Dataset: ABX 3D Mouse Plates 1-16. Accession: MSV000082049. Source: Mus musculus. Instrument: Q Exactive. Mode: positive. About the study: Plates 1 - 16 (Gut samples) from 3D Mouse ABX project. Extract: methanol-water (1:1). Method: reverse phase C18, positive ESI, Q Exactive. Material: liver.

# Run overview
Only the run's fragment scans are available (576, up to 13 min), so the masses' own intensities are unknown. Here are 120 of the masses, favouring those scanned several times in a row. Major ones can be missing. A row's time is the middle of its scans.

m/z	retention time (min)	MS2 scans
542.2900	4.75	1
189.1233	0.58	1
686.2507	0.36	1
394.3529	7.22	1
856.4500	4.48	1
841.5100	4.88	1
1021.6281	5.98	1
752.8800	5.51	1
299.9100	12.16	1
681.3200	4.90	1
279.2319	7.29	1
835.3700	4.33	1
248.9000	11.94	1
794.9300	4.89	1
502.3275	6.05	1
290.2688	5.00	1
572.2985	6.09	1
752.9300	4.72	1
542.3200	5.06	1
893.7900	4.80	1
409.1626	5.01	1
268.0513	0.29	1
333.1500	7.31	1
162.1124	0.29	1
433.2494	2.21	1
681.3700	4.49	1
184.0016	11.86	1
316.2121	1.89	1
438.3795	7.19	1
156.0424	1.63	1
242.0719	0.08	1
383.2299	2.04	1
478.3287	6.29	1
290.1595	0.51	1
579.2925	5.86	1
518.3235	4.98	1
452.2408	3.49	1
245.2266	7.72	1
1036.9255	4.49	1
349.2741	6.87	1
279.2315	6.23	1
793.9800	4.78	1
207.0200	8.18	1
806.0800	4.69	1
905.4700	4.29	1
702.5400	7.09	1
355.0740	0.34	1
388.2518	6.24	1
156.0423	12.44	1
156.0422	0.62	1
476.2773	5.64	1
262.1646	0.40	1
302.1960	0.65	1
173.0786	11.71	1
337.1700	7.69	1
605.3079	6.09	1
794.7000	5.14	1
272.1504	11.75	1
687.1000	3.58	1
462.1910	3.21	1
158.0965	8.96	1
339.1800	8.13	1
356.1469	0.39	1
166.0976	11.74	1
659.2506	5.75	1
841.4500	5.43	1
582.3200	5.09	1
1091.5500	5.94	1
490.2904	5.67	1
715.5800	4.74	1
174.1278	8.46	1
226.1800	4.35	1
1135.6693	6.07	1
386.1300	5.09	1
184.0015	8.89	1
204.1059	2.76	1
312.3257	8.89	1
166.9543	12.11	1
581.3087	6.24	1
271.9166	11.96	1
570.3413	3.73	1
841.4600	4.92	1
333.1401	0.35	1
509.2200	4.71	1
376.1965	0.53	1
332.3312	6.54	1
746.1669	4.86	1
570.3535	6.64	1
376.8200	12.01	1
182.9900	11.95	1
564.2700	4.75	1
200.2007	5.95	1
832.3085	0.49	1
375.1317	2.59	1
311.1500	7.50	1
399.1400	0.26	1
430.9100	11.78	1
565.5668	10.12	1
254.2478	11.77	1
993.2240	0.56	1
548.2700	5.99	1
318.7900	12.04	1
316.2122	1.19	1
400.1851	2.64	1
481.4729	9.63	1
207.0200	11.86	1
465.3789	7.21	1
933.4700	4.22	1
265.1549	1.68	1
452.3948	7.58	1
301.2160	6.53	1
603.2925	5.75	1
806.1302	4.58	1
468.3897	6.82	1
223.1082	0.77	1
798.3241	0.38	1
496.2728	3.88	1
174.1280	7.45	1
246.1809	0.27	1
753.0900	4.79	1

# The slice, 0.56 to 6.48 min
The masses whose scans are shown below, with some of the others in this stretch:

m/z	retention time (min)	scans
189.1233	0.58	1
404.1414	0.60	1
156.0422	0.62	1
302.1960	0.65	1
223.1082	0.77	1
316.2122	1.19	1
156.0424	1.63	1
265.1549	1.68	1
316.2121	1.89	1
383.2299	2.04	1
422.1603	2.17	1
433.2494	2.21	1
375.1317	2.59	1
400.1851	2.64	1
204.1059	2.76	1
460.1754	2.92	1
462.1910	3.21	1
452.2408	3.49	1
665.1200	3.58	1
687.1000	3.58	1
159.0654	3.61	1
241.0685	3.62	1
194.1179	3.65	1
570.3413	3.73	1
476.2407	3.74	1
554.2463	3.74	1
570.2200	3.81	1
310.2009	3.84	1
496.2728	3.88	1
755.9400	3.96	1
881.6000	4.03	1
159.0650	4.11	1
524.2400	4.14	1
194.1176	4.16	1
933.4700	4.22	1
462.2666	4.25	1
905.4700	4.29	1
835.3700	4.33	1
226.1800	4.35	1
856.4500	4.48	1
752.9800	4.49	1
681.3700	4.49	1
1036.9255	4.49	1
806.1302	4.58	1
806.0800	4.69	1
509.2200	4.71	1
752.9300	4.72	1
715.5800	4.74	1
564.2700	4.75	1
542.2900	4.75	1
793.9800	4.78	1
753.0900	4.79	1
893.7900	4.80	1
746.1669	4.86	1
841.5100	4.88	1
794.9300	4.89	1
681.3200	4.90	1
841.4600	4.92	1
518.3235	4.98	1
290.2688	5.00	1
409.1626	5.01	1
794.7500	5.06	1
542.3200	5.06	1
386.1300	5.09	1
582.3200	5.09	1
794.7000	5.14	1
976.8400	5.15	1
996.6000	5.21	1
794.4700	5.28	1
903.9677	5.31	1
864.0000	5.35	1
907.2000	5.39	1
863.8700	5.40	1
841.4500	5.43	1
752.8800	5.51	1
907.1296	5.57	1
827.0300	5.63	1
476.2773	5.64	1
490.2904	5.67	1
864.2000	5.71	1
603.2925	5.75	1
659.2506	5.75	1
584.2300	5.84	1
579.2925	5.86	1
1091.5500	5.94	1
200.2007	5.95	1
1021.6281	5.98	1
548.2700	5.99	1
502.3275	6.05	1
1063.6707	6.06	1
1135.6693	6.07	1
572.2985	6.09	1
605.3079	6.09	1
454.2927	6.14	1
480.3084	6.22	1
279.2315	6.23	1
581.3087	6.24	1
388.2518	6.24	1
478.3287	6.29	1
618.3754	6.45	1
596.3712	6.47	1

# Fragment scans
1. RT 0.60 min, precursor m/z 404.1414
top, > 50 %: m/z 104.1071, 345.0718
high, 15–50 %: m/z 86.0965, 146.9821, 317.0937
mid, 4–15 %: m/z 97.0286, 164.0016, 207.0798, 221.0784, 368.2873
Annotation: By mass alone: 104.1071 C5H14NO+, 97.0286 C5H5O2+, 86.0965 C5H12N+. No formula scored well. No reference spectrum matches.

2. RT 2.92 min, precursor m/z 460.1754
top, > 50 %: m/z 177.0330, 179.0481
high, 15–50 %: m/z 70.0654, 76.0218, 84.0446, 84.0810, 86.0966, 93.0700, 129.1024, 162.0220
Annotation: Best ion formula, uncertain: C19H30N3O8S+. Confidence 0.59.
Possible structures for C19H29N3O8S [M+H]+ (probability): CCC=CC=CC(CC(=O)O)SCC(NC(=O)CCC(N)C(=O)O)C(=O)NCC(=O)O (in silico), p=0.18; something else, p=0.82
Peaks: 179.0481 C5H11N2O3S+; 162.0220 C5H8NO3S+; 129.1024 C6H13N2O+; 93.0700 C7H9+; 86.0966 C5H12N+; 84.0810 C5H10N+; 84.0446 C4H6NO+; 76.0218 C2H6NS+; 70.0654 C4H8N+

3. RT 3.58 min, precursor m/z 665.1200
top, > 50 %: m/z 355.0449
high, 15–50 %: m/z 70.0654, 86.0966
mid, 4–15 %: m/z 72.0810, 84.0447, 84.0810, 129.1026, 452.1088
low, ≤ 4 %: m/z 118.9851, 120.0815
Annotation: By mass alone: 129.1026 C6H13N2O+, 86.0966 C5H12N+, 70.0654 C4H8N+. Tentative formulas, best first: C22H31N2NaO18P+, score 0.13. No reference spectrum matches.

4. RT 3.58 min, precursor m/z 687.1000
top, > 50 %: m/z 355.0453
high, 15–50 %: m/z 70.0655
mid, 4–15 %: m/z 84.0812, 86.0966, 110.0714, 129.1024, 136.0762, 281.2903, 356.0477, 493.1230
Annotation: By mass alone: 129.1024 C6H13N2O+, 110.0714 C5H8N3+, 86.0966 C5H12N+, 84.0812 C5H10N+, 70.0655 C4H8N+. No formula scored well. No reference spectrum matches.

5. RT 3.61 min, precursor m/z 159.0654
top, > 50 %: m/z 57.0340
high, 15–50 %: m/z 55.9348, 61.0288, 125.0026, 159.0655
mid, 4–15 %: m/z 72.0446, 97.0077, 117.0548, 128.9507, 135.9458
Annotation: Ion formula C7H11O4+; adduct and structure open. This scan alone may not settle the call. Confidence 0.93.
Possible structures (probability): Glyceryl diacetate, CC(=O)OCC(CO)OC(C)=O as [M+H-H2O]+, p=0.15; (3-acetyloxy-2-hydroxypropyl) acetate, CC(=O)OCC(O)COC(C)=O as [M+H-H2O]+, p=0.09; 2-acetyloxyprop-1-enyl acetate, CC(=O)OC=C(C)OC(C)=O as [M+H]+, p=0.05; [(E)-3-acetyloxyprop-2-enyl] acetate, CC(=O)OC=CCOC(C)=O as [M+H]+, p=0.04; something else, p=0.67
Peaks: 159.0655 precursor; 117.0548 C5H9O3+ (C2H2O lost); 61.0288 C2H5O2+ (C5H6O2 lost); 57.0340 C3H5O+ (C4H6O3 lost)

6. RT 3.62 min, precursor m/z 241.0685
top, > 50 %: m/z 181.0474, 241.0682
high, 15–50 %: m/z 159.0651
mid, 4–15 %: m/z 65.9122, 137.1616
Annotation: [M+Na]+ of C9H14O6; probably triacetin, CC(=O)OCC(COC(C)=O)OC(C)=O or a near isomer. Confidence 0.81.
Possible structures for C9H14O6 [M+Na]+ (probability): triacetin, CC(=O)OCC(COC(C)=O)OC(C)=O, p=0.44; dimethyl 3-acetyloxypentanedioate, COC(=O)CC(CC(=O)OC)OC(C)=O, p=0.06; something else, p=0.50
Peaks: 241.0682 precursor; 181.0474 C7H10NaO4+ (C2H4O2 lost); 159.0651 C7H11O4+ (C2H3NaO2 lost)

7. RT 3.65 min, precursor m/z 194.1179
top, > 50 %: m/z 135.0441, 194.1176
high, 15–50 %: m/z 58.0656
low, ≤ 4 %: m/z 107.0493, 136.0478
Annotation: [M]+ of C11H16NO2; best candidate, uncertain: (4-carboxyphenyl)methyl-trimethylazanium, C[N+](C)(C)Cc1ccc(C(=O)O)cc1. Confidence 0.58.
Possible structures for C11H16NO2 [M]+ (probability): (4-carboxyphenyl)methyl-trimethylazanium, C[N+](C)(C)Cc1ccc(C(=O)O)cc1, p=0.58; (3-carboxyphenyl)methyl-trimethylazanium, C[N+](C)(C)Cc1cccc(C(=O)O)c1, p=0.06; something else, p=0.36
Peaks: 194.1176 precursor; 135.0441 C8H7O2+ (C3H9N lost); 107.0493 C7H7O+ (C4H9NO lost); 58.0656 C3H8N+ (C8H8O2 lost)

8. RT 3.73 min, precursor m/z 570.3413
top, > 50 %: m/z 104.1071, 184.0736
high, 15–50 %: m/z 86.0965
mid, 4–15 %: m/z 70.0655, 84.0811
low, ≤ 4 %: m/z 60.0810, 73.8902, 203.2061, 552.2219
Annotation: Tentatively the lipid LPC 18:1;O3 (C26H52NO10P, [M+H]+). Confidence 0.94.
Peaks: 184.0736 C5H15NO4P+; 104.1071 C5H14NO+; 86.0965 C5H12N+; 84.0811 C5H10N+; 70.0655 C4H8N+

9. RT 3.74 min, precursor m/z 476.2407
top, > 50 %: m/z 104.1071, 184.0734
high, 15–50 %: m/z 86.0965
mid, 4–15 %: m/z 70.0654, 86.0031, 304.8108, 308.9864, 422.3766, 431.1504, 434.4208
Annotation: Tentative formulas, best first: C22H39NO8P+, score 0.59; C27H35NNaO5+, score 0.10. Top candidate: [M+H]+ of C22H38NO8P. Assuming C22H39NO8P+: assigned product ions: 184.0734 C5H15NO4P+, 104.1071 C5H14NO+, 86.0965 C5H12N+, 70.0654 C4H8N+. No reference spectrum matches.

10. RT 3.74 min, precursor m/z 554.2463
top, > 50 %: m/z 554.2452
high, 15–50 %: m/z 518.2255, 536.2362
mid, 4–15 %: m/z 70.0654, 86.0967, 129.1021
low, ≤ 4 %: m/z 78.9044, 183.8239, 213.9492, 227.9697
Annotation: Precursor loses H2O to 536.2362, 2 H2O to 518.2255. By mass alone: 129.1021 C6H13N2O+, 86.0967 C5H12N+, 70.0654 C4H8N+. No formula scored well. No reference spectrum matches.

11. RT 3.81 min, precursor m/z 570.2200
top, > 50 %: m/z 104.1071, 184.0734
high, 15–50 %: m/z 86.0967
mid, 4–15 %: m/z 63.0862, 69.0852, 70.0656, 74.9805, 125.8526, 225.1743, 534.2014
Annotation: By mass alone: 104.1071 C5H14NO+, 86.0967 C5H12N+, 70.0656 C4H8N+. Tentative formulas, best first: C21H43NNaO11P2+, score 0.32. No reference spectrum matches.

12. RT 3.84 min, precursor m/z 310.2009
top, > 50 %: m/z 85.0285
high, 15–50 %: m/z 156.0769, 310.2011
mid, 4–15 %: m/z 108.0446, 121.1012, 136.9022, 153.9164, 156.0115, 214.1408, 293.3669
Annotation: Best ion formula, uncertain: C17H28NO4+. This spectrum alone may not be enough to confirm it. Confidence 0.78.
Peaks: 310.2011 precursor; 121.1012 C9H13+ (C8H15NO4 lost); 108.0446 C6H6NO+; 85.0285 C4H5O2+

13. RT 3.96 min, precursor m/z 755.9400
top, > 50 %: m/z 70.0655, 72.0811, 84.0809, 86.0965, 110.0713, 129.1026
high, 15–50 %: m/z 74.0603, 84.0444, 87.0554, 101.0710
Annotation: By mass alone: 129.1026 C6H13N2O+, 110.0713 C5H8N3+, 101.0710 C4H9N2O+, 87.0554 C3H7N2O+, 86.0965 C5H12N+, 84.0809 C5H10N+, 84.0444 C4H6NO+, 74.0603 C3H8NO+, 72.0811 C4H10N+, 70.0655 C4H8N+. No formula scored well. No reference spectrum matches.

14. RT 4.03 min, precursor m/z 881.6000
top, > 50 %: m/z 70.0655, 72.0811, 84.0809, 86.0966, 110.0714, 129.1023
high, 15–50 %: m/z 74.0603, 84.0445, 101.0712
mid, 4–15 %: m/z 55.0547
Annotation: By mass alone: 129.1023 C6H13N2O+, 110.0714 C5H8N3+, 101.0712 C4H9N2O+, 86.0966 C5H12N+, 84.0809 C5H10N+, 84.0445 C4H6NO+, 74.0603 C3H8NO+, 72.0811 C4H10N+, 70.0655 C4H8N+, 55.0547 C4H7+. No formula scored well. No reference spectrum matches.

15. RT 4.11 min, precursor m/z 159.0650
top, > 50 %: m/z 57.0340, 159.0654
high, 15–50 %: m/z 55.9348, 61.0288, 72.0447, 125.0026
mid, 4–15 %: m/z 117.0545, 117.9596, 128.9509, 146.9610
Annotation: Best ion formula, uncertain: C7H11O4+. Confidence 0.74.
Possible structures (probability): Glyceryl diacetate, CC(=O)OCC(CO)OC(C)=O as [M+H-H2O]+, p=0.28; (3-acetyloxy-2-hydroxypropyl) acetate, CC(=O)OCC(O)COC(C)=O as [M+H-H2O]+, p=0.06; 2-acetyloxyprop-1-enyl acetate, CC(=O)OC=C(C)OC(C)=O as [M+H]+, p=0.03; something else, p=0.63
Peaks: 159.0654 precursor; 117.0545 C5H9O3+ (C2H2O lost); 61.0288 C2H5O2+ (C5H6O2 lost); 57.0340 C3H5O+ (C4H6O3 lost)

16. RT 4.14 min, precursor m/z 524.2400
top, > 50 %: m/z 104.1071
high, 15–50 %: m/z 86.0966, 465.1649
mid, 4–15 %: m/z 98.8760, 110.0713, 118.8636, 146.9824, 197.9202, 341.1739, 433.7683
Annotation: Tentatively the lipid PC 16:4 (C24H40NO8P, [M+Na]+). Confidence 0.54.
Peaks: 465.1649 C21H31NaO8P+ (C3H9N lost); 146.9824 C2H5NaO4P+; 104.1071 C5H14NO+; 86.0966 C5H12N+

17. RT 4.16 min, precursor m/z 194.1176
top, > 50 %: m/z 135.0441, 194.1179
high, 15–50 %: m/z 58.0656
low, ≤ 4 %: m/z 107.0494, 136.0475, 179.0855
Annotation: [M]+ of C11H16NO2; best candidate, uncertain: (4-carboxyphenyl)methyl-trimethylazanium, C[N+](C)(C)Cc1ccc(C(=O)O)cc1. Confidence 0.58.
Possible structures for C11H16NO2 [M]+ (probability): (4-carboxyphenyl)methyl-trimethylazanium, C[N+](C)(C)Cc1ccc(C(=O)O)cc1, p=0.58; (3-carboxyphenyl)methyl-trimethylazanium, C[N+](C)(C)Cc1cccc(C(=O)O)c1, p=0.06; something else, p=0.36
Peaks: 194.1179 precursor; 135.0441 C8H7O2+ (C3H9N lost); 107.0494 C7H7O+ (C4H9NO lost); 58.0656 C3H8N+ (C8H8O2 lost)

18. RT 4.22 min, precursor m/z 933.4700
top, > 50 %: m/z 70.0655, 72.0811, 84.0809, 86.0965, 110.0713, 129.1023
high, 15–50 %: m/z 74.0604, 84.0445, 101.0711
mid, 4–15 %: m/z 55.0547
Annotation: By mass alone: 129.1023 C6H13N2O+, 110.0713 C5H8N3+, 101.0711 C4H9N2O+, 86.0965 C5H12N+, 84.0809 C5H10N+, 84.0445 C4H6NO+, 74.0604 C3H8NO+, 72.0811 C4H10N+, 70.0655 C4H8N+, 55.0547 C4H7+. No formula scored well. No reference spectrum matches.

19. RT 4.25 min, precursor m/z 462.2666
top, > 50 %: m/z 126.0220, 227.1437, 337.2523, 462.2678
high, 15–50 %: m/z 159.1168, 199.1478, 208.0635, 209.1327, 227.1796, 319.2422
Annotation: Best ion formula, uncertain: C26H40NO4S+. May be an in-source fragment. Confidence 0.64.
Peaks: 462.2678 precursor; 337.2523 C24H33O+ (C2H7NO3S lost); 319.2422 C24H31+; 227.1796 C17H23+; 227.1437 C16H19O+; 209.1327 C16H17+; 208.0635 C7H14NO4S+; 199.1478 C15H19+; 159.1168 C12H15+; 126.0220 C2H8NO3S+

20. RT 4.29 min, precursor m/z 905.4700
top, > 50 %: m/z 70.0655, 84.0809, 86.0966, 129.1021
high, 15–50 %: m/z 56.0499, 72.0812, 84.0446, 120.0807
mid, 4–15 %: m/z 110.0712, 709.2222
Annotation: By mass alone: 129.1021 C6H13N2O+, 120.0807 C8H10N+, 110.0712 C5H8N3+, 86.0966 C5H12N+, 84.0809 C5H10N+, 84.0446 C4H6NO+, 72.0812 C4H10N+, 70.0655 C4H8N+, 56.0499 C3H6N+. No formula scored well. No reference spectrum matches.

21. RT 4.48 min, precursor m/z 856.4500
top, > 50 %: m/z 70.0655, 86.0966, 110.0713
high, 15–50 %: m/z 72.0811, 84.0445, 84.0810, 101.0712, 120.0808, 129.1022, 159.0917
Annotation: By mass alone: 159.0917 C10H11N2+, 129.1022 C6H13N2O+, 120.0808 C8H10N+, 110.0713 C5H8N3+, 101.0712 C4H9N2O+, 86.0966 C5H12N+, 84.0810 C5H10N+, 84.0445 C4H6NO+, 72.0811 C4H10N+, 70.0655 C4H8N+. No formula scored well. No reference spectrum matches.

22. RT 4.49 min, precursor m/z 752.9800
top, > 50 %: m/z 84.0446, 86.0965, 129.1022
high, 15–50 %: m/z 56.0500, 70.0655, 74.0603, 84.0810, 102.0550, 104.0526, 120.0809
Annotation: By mass alone: 129.1022 C6H13N2O+, 120.0809 C8H10N+, 102.0550 C4H8NO2+, 86.0965 C5H12N+, 84.0810 C5H10N+, 84.0446 C4H6NO+, 74.0603 C3H8NO+, 70.0655 C4H8N+, 56.0500 C3H6N+. No formula scored well. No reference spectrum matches.

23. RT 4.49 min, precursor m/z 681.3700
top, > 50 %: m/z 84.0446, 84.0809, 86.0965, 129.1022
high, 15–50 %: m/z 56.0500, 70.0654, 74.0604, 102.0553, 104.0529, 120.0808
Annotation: By mass alone: 129.1022 C6H13N2O+, 120.0808 C8H10N+, 102.0553 C4H8NO2+, 86.0965 C5H12N+, 84.0809 C5H10N+, 84.0446 C4H6NO+, 74.0604 C3H8NO+, 70.0654 C4H8N+, 56.0500 C3H6N+. No formula scored well. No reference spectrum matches.

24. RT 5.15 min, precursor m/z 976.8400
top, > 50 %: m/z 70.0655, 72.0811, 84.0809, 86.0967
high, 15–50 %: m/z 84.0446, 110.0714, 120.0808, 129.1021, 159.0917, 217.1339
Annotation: By mass alone: 159.0917 C10H11N2+, 129.1021 C6H13N2O+, 120.0808 C8H10N+, 110.0714 C5H8N3+, 86.0967 C5H12N+, 84.0809 C5H10N+, 84.0446 C4H6NO+, 72.0811 C4H10N+, 70.0655 C4H8N+. No formula scored well. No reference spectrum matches.

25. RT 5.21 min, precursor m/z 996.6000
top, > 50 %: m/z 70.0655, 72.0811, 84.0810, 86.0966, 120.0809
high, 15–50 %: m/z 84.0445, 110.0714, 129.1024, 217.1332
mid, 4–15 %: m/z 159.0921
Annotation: Best ion formula, uncertain: C48H92N3O14P2+. This ion alone may not settle the call. Confidence 0.56.
Peaks: 217.1332 C13H17N2O+; 159.0921 C10H11N2+; 129.1024 C6H13N2O+; 120.0809 C8H10N+; 110.0714 C5H8N3+; 86.0966 C5H12N+; 84.0810 C5H10N+; 84.0445 C4H6NO+; 72.0811 C4H10N+; 70.0655 C4H8N+

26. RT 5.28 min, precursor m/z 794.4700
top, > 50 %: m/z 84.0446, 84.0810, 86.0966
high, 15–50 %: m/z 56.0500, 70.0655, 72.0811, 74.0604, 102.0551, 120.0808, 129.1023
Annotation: By mass alone: 129.1023 C6H13N2O+, 120.0808 C8H10N+, 102.0551 C4H8NO2+, 86.0966 C5H12N+, 84.0810 C5H10N+, 84.0446 C4H6NO+, 74.0604 C3H8NO+, 72.0811 C4H10N+, 70.0655 C4H8N+, 56.0500 C3H6N+. No formula scored well. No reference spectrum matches.

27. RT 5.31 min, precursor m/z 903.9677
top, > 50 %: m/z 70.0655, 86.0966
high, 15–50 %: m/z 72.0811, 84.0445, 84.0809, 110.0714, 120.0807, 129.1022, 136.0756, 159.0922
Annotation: By mass alone: 159.0922 C10H11N2+, 136.0756 C8H10NO+, 129.1022 C6H13N2O+, 120.0807 C8H10N+, 110.0714 C5H8N3+, 86.0966 C5H12N+, 84.0809 C5H10N+, 84.0445 C4H6NO+, 72.0811 C4H10N+, 70.0655 C4H8N+. No formula scored well. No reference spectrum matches.

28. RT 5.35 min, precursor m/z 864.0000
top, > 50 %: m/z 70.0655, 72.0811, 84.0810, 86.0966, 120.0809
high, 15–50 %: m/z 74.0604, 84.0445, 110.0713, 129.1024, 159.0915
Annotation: By mass alone: 159.0915 C10H11N2+, 129.1024 C6H13N2O+, 120.0809 C8H10N+, 110.0713 C5H8N3+, 86.0966 C5H12N+, 84.0810 C5H10N+, 84.0445 C4H6NO+, 74.0604 C3H8NO+, 72.0811 C4H10N+, 70.0655 C4H8N+. No formula scored well. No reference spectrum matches.

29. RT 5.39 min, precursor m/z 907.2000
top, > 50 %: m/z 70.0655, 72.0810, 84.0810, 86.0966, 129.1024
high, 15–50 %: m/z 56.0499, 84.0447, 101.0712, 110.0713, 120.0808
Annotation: By mass alone: 129.1024 C6H13N2O+, 120.0808 C8H10N+, 110.0713 C5H8N3+, 101.0712 C4H9N2O+, 86.0966 C5H12N+, 84.0810 C5H10N+, 84.0447 C4H6NO+, 72.0810 C4H10N+, 70.0655 C4H8N+, 56.0499 C3H6N+. No formula scored well. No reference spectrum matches.

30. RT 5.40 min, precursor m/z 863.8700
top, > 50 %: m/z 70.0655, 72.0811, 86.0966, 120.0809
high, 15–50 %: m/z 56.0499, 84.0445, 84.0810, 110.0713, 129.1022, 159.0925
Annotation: By mass alone: 159.0925 C10H11N2+, 129.1022 C6H13N2O+, 120.0809 C8H10N+, 110.0713 C5H8N3+, 86.0966 C5H12N+, 84.0810 C5H10N+, 84.0445 C4H6NO+, 72.0811 C4H10N+, 70.0655 C4H8N+, 56.0499 C3H6N+. No formula scored well. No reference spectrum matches.

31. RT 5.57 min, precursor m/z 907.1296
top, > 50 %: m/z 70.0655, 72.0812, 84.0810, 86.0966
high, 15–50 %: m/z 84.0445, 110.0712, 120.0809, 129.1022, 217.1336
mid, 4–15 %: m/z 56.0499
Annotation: By mass alone: 129.1022 C6H13N2O+, 120.0809 C8H10N+, 110.0712 C5H8N3+, 86.0966 C5H12N+, 84.0810 C5H10N+, 84.0445 C4H6NO+, 72.0812 C4H10N+, 70.0655 C4H8N+, 56.0499 C3H6N+. No formula scored well. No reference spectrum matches.

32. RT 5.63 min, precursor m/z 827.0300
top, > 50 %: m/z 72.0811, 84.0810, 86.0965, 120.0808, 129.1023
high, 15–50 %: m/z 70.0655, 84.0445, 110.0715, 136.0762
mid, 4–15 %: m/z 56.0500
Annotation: By mass alone: 136.0762 C8H10NO+, 129.1023 C6H13N2O+, 120.0808 C8H10N+, 110.0715 C5H8N3+, 86.0965 C5H12N+, 84.0810 C5H10N+, 84.0445 C4H6NO+, 72.0811 C4H10N+, 70.0655 C4H8N+, 56.0500 C3H6N+. No formula scored well. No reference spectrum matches.

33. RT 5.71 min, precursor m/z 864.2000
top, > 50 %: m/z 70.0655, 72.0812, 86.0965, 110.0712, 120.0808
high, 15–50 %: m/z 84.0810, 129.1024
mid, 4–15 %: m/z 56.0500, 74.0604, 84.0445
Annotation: By mass alone: 129.1024 C6H13N2O+, 120.0808 C8H10N+, 110.0712 C5H8N3+, 86.0965 C5H12N+, 84.0810 C5H10N+, 84.0445 C4H6NO+, 74.0604 C3H8NO+, 72.0812 C4H10N+, 70.0655 C4H8N+, 56.0500 C3H6N+. No formula scored well. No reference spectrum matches.

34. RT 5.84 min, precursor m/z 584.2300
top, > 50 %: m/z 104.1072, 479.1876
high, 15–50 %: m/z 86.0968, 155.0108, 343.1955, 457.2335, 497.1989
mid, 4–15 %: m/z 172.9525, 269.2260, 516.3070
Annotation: By mass alone: 104.1072 C5H14NO+, 86.0968 C5H12N+. No formula scored well. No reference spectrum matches.

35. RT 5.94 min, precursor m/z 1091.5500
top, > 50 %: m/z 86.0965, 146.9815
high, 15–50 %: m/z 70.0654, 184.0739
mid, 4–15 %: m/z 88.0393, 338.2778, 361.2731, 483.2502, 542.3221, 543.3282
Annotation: By mass alone: 88.0393 C3H6NO2+, 86.0965 C5H12N+, 70.0654 C4H8N+. No formula scored well. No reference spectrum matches.

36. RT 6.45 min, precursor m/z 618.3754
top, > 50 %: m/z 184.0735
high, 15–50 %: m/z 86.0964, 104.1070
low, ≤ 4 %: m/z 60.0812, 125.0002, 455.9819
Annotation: Best ion formula, uncertain: C31H57NO9P+. Confidence 0.62.
Peaks: 184.0735 C5H15NO4P+; 104.1070 C5H14NO+; 86.0964 C5H12N+

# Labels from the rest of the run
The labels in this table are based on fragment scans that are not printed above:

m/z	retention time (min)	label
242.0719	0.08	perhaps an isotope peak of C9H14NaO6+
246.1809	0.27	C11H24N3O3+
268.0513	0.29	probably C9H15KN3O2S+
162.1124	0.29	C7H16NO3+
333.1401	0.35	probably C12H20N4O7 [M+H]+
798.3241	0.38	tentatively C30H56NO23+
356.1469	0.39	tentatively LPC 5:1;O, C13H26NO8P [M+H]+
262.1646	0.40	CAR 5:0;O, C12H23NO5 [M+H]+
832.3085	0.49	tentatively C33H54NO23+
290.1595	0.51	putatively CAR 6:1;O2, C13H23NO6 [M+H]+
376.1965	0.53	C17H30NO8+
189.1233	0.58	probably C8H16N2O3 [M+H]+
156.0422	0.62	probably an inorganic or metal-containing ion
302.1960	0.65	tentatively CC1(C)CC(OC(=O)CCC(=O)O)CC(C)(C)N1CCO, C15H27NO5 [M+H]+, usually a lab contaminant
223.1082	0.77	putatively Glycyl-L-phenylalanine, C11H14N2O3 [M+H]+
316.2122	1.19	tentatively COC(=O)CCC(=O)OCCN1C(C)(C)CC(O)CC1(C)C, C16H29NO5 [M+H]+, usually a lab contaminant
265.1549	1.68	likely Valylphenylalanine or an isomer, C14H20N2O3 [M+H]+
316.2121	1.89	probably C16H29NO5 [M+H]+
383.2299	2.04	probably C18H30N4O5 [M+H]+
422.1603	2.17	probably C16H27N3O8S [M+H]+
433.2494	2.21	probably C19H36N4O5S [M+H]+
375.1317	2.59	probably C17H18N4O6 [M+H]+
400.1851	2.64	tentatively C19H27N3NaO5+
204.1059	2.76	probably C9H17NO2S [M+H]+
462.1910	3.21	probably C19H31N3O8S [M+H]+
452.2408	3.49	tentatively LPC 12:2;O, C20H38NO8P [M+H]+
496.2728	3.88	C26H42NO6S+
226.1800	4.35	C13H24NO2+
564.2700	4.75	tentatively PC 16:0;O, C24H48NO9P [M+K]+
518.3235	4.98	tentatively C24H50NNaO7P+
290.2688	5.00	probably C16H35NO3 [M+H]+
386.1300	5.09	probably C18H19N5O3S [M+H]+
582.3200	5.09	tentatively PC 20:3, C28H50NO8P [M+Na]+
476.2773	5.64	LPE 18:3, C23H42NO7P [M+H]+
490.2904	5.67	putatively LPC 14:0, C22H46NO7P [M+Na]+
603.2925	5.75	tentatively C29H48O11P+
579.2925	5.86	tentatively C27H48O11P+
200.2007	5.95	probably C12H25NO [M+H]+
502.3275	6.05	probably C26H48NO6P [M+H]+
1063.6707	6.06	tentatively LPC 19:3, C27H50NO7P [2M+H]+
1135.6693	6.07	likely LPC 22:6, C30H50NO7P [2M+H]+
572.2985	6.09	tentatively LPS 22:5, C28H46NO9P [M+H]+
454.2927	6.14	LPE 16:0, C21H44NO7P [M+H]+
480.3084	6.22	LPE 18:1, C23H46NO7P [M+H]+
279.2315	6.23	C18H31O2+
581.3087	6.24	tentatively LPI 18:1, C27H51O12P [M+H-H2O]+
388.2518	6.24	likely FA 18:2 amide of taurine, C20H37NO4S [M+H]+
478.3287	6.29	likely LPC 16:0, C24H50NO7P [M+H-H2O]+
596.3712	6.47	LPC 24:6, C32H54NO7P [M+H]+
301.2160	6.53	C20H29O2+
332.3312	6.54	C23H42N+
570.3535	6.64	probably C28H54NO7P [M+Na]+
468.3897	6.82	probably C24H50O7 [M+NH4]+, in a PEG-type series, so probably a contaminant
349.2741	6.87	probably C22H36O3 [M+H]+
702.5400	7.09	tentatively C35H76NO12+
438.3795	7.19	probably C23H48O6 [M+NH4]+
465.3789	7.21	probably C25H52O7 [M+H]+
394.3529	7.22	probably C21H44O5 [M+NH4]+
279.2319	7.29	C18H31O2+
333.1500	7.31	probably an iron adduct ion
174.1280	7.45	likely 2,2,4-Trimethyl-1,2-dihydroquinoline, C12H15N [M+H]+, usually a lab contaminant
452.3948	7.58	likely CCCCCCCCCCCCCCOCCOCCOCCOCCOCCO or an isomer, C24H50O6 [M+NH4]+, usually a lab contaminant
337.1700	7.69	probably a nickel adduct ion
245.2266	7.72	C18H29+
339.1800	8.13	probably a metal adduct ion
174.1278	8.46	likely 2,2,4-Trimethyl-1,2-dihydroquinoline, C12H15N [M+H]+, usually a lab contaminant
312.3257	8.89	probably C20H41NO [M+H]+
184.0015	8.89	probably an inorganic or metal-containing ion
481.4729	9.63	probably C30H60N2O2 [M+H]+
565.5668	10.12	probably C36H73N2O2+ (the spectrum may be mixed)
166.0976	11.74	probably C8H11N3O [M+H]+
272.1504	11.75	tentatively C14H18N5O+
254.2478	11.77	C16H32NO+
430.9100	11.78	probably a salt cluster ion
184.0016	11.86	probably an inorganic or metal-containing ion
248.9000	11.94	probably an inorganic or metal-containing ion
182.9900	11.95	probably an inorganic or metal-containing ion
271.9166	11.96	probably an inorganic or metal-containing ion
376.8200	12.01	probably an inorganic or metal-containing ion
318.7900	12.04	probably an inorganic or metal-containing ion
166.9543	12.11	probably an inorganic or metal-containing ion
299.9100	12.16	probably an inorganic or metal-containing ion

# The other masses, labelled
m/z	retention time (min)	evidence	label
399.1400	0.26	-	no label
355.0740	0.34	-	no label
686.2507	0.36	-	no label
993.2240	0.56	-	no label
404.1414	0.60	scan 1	no label
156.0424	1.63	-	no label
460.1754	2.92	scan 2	tentatively C19H30N3O8S+
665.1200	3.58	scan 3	no label
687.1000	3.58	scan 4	no label
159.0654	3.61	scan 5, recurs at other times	probably C7H11O4+ (perhaps background, or a peak's tail)
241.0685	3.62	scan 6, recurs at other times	likely triacetin or an isomer, C9H14O6 [M+Na]+ (perhaps background, or a peak's tail)
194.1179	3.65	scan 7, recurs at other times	tentatively (4-carboxyphenyl)methyl-trimethylazanium, C11H16NO2 [M]+, usually a lab contaminant (perhaps background, or a peak's tail)
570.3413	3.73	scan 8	tentatively LPC 18:1;O3, C26H52NO10P [M+H]+
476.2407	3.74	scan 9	no label
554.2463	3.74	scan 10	no label
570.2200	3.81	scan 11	no label
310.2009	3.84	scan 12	tentatively C17H28NO4+
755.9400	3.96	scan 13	no label
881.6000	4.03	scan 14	no label
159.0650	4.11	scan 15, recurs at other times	tentatively C7H11O4+ (perhaps background, or a peak's tail)
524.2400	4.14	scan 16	tentatively PC 16:4, C24H40NO8P [M+Na]+
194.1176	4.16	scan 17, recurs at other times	tentatively (4-carboxyphenyl)methyl-trimethylazanium, C11H16NO2 [M]+, usually a lab contaminant (perhaps background, or a peak's tail)
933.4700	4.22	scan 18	no label
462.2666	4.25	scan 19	tentatively C26H40NO4S+
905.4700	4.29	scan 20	no label
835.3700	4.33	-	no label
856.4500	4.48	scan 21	no label
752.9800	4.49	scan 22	no label
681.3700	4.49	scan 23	no label
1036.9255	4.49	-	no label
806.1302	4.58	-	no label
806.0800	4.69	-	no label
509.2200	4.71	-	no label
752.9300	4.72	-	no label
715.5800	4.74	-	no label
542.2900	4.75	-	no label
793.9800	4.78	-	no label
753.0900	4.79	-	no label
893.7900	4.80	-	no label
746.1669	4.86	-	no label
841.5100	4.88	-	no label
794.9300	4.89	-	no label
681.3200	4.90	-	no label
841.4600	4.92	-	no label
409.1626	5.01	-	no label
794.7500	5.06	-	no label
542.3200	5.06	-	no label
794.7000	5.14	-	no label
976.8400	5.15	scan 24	no label
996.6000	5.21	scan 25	tentatively C48H92N3O14P2+
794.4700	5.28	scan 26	no label
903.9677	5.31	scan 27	no label
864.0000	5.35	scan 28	no label
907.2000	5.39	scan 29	no label
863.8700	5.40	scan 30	no label
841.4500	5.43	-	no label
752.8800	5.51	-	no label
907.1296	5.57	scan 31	no label
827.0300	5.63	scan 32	no label
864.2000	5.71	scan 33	no label
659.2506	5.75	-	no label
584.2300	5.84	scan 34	no label
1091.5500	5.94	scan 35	no label
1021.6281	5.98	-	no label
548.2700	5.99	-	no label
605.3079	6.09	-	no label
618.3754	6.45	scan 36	tentatively C31H57NO9P+
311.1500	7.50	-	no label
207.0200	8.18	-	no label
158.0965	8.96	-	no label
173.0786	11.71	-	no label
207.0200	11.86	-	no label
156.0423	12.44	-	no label